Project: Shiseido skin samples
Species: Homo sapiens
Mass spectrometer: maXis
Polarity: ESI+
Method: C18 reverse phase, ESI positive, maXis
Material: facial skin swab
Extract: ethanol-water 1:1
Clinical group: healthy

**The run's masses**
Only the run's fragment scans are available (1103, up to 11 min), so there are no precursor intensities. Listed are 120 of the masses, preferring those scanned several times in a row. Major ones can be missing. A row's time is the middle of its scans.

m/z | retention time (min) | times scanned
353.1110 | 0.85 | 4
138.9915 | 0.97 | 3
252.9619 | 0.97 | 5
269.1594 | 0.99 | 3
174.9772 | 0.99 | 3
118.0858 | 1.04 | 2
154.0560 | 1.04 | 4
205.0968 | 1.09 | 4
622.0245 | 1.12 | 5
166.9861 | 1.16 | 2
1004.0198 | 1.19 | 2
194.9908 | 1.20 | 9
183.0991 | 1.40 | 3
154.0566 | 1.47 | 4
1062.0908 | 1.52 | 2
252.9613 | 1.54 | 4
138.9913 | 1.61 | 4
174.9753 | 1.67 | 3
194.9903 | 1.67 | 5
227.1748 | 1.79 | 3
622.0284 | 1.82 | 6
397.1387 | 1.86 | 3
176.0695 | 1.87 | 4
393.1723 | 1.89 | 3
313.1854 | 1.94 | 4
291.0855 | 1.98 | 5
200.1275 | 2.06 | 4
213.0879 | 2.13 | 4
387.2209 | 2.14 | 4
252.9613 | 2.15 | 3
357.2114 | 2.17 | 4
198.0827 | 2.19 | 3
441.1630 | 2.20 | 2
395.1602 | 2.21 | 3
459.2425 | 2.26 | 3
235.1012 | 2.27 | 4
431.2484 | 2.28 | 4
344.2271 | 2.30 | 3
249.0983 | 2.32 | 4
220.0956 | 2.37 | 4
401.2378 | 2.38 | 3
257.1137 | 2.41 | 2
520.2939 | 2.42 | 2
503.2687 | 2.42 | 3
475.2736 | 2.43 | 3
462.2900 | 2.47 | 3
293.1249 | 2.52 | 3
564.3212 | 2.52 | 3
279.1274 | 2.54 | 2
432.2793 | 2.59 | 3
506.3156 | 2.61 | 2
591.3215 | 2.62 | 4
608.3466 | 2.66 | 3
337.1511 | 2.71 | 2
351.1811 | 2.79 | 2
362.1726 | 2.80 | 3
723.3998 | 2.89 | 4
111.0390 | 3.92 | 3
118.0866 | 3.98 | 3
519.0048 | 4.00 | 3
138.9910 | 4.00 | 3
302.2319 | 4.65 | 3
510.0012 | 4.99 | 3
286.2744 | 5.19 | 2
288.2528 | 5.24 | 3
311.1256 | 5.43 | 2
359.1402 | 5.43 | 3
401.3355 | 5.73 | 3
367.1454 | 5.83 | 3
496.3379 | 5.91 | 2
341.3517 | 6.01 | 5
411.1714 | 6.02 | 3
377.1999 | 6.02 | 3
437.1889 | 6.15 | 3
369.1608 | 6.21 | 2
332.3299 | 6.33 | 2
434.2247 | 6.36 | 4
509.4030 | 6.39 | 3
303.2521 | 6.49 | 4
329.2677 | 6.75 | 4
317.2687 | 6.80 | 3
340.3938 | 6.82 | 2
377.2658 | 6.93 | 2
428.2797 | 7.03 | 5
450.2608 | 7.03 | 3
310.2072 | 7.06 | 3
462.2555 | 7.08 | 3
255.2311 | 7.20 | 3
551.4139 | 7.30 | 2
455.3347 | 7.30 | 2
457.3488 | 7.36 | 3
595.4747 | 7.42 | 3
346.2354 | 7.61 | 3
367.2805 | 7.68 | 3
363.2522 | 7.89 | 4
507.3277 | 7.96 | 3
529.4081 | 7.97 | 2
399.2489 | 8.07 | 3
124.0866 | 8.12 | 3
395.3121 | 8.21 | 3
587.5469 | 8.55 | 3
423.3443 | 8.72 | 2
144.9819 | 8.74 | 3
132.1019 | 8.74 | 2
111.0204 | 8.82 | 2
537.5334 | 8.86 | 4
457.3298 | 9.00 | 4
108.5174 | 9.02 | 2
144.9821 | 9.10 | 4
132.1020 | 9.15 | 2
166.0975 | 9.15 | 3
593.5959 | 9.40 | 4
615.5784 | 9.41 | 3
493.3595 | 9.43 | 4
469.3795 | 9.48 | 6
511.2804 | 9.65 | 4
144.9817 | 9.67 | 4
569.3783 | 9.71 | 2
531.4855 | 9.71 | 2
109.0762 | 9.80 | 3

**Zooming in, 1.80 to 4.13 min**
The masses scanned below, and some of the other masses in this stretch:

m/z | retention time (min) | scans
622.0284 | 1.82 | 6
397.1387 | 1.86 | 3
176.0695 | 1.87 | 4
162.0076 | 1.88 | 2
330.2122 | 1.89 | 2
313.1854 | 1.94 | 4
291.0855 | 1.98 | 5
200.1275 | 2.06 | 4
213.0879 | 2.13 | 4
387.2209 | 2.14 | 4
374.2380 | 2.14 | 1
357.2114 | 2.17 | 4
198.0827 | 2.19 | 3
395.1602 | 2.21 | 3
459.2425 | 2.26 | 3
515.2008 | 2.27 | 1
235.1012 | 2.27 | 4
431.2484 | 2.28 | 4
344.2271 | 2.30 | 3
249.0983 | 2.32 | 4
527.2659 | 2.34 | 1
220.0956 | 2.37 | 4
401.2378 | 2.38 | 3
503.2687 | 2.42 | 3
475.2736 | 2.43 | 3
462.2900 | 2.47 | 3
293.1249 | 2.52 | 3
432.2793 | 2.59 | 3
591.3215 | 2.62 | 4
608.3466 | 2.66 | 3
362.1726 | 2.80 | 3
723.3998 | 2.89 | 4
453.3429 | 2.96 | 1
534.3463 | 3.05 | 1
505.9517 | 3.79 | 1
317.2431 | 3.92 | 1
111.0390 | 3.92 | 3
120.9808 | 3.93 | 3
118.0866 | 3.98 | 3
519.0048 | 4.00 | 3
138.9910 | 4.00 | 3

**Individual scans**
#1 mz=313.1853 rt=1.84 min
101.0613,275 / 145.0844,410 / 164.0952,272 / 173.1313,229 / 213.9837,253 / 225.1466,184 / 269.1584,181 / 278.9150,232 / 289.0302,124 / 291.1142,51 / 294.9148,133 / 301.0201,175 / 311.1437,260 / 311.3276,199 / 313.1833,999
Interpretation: The ion is C13H29O8+. A better scan would help confirm this.

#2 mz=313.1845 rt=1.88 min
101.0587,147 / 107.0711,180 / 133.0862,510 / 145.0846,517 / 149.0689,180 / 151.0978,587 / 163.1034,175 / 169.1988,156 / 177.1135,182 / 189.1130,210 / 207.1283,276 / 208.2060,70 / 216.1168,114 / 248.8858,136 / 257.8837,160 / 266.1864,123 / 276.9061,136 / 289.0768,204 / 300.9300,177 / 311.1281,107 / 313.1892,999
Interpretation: The ion is C13H29O8+. A better scan would help confirm this.

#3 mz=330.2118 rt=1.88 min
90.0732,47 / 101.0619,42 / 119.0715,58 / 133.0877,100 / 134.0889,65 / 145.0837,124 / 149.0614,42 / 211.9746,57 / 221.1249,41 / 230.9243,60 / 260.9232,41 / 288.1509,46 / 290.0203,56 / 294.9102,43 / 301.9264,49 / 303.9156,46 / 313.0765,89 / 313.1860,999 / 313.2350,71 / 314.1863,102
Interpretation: Ion formula probably C13H32NO8+. Another ion of the same compound would help confirm this. Confidence 0.88.
Peak assignments: 119.0715: C5H11O3+; 133.0877: C6H13O3+; 149.0614: C9H9O2+; 313.1860: C13H29O8+ (NH3 lost)

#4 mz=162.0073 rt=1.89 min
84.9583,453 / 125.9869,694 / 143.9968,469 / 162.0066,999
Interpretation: Reads as inorganic or metal-containing ion. Confidence 0.80.

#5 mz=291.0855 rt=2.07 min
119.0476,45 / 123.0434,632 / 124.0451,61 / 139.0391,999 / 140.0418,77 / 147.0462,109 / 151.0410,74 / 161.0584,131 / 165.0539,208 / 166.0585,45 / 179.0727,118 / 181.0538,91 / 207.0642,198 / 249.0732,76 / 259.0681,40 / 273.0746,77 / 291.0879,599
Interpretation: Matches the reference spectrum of epicatechin. Formula C15H14O6, ion [M+H]+, structure Oc1cc(O)c2c(c1)OC(c1ccc(O)c(O)c1)C(O)C2. Ambiguous: 3`,4,4`,5,7-Pentahydroxyflavan (Oc1cc(O)c2c(c1)OC(c1ccc(O)c(O)c1)CC2O) fits too. Compound class: Phenylpropanoids and polyketides / Flavonoids.
Peak assignments: 119.0476: C8H7O+; 123.0434: C7H7O2+; 139.0391: C7H7O3+; 151.0410: C8H7O3+; 161.0584: C10H9O2+; 165.0539: C9H9O3+; 207.0642: C11H11O4+ (C4H4O2 lost); 249.0732: C13H13O5+ (C2H2O lost); 273.0746: C15H13O5+ (H2O lost); 291.0879: C15H15O6+ (precursor)

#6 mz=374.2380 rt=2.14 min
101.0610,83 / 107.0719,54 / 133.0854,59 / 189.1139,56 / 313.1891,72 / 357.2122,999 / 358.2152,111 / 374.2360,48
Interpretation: Ion C15H36NO9+, likely [M+NH4]+ of C15H32O9; structure open. Confidence 0.94. Likely class: Glycerolipids.
Peak assignments: 101.0610: C5H9O2+; 107.0719: C4H11O3+; 133.0854: C6H13O3+; 189.1139: C9H17O4+; 313.1891: C13H29O8+ (C2H7NO lost); 357.2122: C15H33O9+ (NH3 lost); 374.2360: C15H36NO9+ (precursor)
Ranked candidates for C15H32O9 [M+NH4]+: OCCOCCOCCOCCOCC(O)COCCOCCO (in silico) 6%; 1,3-bis[2-[2-(2-hydroxyethoxy)ethoxy]ethoxy]propan-2-ol, OCCOCCOCCOCC(O)COCCOCCOCCO 5%; OCCOCCOCCOCCOCCOCC(O)COCCO (in silico) 3%; none of these 86%

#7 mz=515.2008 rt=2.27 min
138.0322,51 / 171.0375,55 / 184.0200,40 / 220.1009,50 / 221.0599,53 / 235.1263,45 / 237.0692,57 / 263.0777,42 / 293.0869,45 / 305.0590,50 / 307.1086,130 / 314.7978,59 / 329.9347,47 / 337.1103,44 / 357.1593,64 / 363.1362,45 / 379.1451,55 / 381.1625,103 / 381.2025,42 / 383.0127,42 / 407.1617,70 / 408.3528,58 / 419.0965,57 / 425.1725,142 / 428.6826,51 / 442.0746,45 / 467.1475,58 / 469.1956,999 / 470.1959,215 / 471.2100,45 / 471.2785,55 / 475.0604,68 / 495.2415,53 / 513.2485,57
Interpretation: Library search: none. Tentative formulas, best first: C26H31N2O9+ 0.21; C33H27N2O4+ 0.12. Mass differences fit CH2O2 to 469.1956.

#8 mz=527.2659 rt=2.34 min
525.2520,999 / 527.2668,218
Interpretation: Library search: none. Tentative formulas, best first: C30H39O8+ 0.21.

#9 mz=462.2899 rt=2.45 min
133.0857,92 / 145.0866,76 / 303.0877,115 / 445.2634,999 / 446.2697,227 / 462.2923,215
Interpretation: The ion is C19H44NO11+. Another ion of the same compound would help confirm this. Confidence 0.90.
Peak assignments: 133.0857: C6H13O3+; 145.0866: C7H13O3+; 445.2634: C19H41O11+ (NH3 lost); 462.2923: C19H44NO11+ (precursor)

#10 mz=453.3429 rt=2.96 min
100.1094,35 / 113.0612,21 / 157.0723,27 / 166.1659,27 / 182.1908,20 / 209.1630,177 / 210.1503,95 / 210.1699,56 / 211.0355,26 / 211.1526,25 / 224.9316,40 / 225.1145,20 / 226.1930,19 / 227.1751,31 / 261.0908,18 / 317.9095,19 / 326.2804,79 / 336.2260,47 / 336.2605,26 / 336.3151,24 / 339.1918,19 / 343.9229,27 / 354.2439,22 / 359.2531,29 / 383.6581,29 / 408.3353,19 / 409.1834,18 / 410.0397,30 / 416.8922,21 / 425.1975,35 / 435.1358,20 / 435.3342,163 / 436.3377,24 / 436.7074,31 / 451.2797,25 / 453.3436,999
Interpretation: The ion is C24H45N4O4+. Confidence 0.94. Likely class: Lactams. A better scan would help confirm this.
Peak assignments: 113.0612: C6H9O2+; 157.0723: C5H9N4O2+; 182.1908: C12H24N+; 210.1503: C12H20NO2+; 226.1930: C12H24N3O+; 227.1751: C12H23N2O2+; 326.2804: C18H36N3O2+; 336.2260: C18H30N3O3+; 435.3342: C24H43N4O3+ (H2O lost); 453.3436: C24H45N4O4+ (precursor)

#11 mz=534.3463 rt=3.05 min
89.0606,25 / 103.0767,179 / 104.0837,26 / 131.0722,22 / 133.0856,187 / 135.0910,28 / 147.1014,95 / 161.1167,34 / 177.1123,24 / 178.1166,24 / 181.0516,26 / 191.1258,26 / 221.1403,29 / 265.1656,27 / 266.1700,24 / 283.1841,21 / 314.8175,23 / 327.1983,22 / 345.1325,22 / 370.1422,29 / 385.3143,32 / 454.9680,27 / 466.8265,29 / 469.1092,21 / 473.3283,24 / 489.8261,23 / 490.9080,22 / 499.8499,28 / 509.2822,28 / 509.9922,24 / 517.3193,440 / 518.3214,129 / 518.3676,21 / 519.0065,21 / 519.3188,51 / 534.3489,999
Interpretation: Ion C23H52NO12+, likely [M+NH4]+ of C23H48O12; structure open. Confidence 0.90. Likely class: Organooxygen compounds.
Peak assignments: 89.0606: C4H9O2+; 103.0767: C5H11O2+; 131.0722: C6H11O3+; 133.0856: C6H13O3+; 147.1014: C7H15O3+; 161.1167: C8H17O3+; 177.1123: C8H17O4+; 191.1258: C9H19O4+; 221.1403: C10H21O5+; 265.1656: C12H25O6+; 327.1983: C14H31O8+; 517.3193: C23H49O12+ (NH3 lost); 534.3489: C23H52NO12+ (precursor)
Ranked candidates for C23H48O12 [M+NH4]+: COCCOCCOCCOCCOCCOCCOCCOCCOCCOCCOCCO 53%; none of these 47%

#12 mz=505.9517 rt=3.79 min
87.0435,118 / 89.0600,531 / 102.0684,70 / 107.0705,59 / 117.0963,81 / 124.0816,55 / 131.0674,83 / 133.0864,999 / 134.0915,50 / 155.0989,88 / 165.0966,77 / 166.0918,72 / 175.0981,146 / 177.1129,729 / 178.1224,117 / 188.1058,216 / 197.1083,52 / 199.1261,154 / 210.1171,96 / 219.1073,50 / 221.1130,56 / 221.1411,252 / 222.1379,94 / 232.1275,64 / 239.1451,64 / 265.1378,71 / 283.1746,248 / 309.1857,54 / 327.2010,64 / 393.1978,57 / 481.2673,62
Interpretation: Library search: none. No confident formula. By mass alone: 89.0600 C4H9O2+, 87.0435 C4H7O2+. Commonly read as 89.0600 (polyethylene glycol unit), though other structures fit.

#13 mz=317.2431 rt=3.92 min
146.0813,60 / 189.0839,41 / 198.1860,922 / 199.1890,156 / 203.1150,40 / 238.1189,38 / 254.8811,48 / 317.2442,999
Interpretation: Ion formula probably C16H33N2O4+. A better scan would help confirm this. Confidence 0.81.
Peak assignments: 146.0813: C6H12NO3+; 198.1860: C12H24NO+; 317.2442: C16H33N2O4+ (precursor)

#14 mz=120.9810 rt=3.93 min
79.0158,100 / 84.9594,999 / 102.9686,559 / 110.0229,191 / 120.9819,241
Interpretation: Reads as inorganic or metal-containing ion. A better scan would help confirm this. Confidence 0.76.

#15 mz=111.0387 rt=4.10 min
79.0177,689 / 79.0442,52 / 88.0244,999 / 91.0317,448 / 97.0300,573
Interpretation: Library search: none. No confident formula. Mass differences fit HF to 91.0317.

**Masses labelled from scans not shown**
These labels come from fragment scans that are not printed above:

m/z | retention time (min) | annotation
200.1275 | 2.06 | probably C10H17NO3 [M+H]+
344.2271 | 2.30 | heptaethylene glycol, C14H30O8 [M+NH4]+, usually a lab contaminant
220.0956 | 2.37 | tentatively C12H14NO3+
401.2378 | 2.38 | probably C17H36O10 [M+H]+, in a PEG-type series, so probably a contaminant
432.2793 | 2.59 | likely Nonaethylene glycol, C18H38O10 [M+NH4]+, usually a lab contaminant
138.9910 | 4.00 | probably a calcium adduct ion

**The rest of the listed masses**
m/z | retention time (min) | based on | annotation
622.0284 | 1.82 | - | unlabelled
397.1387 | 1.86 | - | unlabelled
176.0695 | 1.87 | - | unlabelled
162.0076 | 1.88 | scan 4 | probably an inorganic or metal-containing ion
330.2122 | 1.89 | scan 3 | tentatively C13H32NO8+
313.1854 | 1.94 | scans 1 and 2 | probably C13H29O8+, in a PEG-type series, so probably a contaminant
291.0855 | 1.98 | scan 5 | putatively epicatechin or an isomer, C15H14O6 [M+H]+
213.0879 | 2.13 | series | likely a PEG-type polymer or detergent, one of a series with steps of C2H4O
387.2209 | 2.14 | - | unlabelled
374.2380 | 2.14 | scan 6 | probably C15H32O9 [M+NH4]+
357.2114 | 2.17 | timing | probably [M+H]+ of the molecule that gives 374.2380 (C15H32O9)
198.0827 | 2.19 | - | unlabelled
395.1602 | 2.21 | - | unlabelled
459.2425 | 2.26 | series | likely a PEG-type polymer or detergent, one of a series with steps of C2H4O
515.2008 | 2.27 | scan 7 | unlabelled
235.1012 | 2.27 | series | likely a PEG-type polymer or detergent, one of a series with steps of C2H4O
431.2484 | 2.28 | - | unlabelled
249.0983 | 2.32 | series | likely a PEG-type polymer or detergent, one of a series with steps of C2H4O
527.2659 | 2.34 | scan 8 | unlabelled
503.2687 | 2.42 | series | likely a PEG-type polymer or detergent, one of a series with steps of C2H4O
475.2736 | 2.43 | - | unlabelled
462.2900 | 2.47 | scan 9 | probably C19H44NO11+
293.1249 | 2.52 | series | likely a PEG-type polymer or detergent, one of a series with steps of C2H4O
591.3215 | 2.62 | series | likely a PEG-type polymer or detergent, one of a series with steps of C2H4O
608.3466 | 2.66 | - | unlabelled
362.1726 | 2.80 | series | likely a PEG-type polymer or detergent, one of a series with steps of C2H4O
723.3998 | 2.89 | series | likely a PEG-type polymer or detergent, one of a series with steps of C2H4O
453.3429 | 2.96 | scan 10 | probably C24H45N4O4+
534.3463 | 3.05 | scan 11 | probably C23H48O12 [M+NH4]+
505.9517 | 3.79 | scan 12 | unlabelled
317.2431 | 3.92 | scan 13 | tentatively C16H33N2O4+
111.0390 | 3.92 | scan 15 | unlabelled
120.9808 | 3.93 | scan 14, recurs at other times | probably an inorganic or metal-containing ion (perhaps background, or a peak's tail)
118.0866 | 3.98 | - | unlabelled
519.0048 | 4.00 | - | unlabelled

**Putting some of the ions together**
- At 2.14 min, 2 masses probably come from one molecule, C15H32O9: 374.2380 [M+NH4]+ and 357.2114 [M+H]+.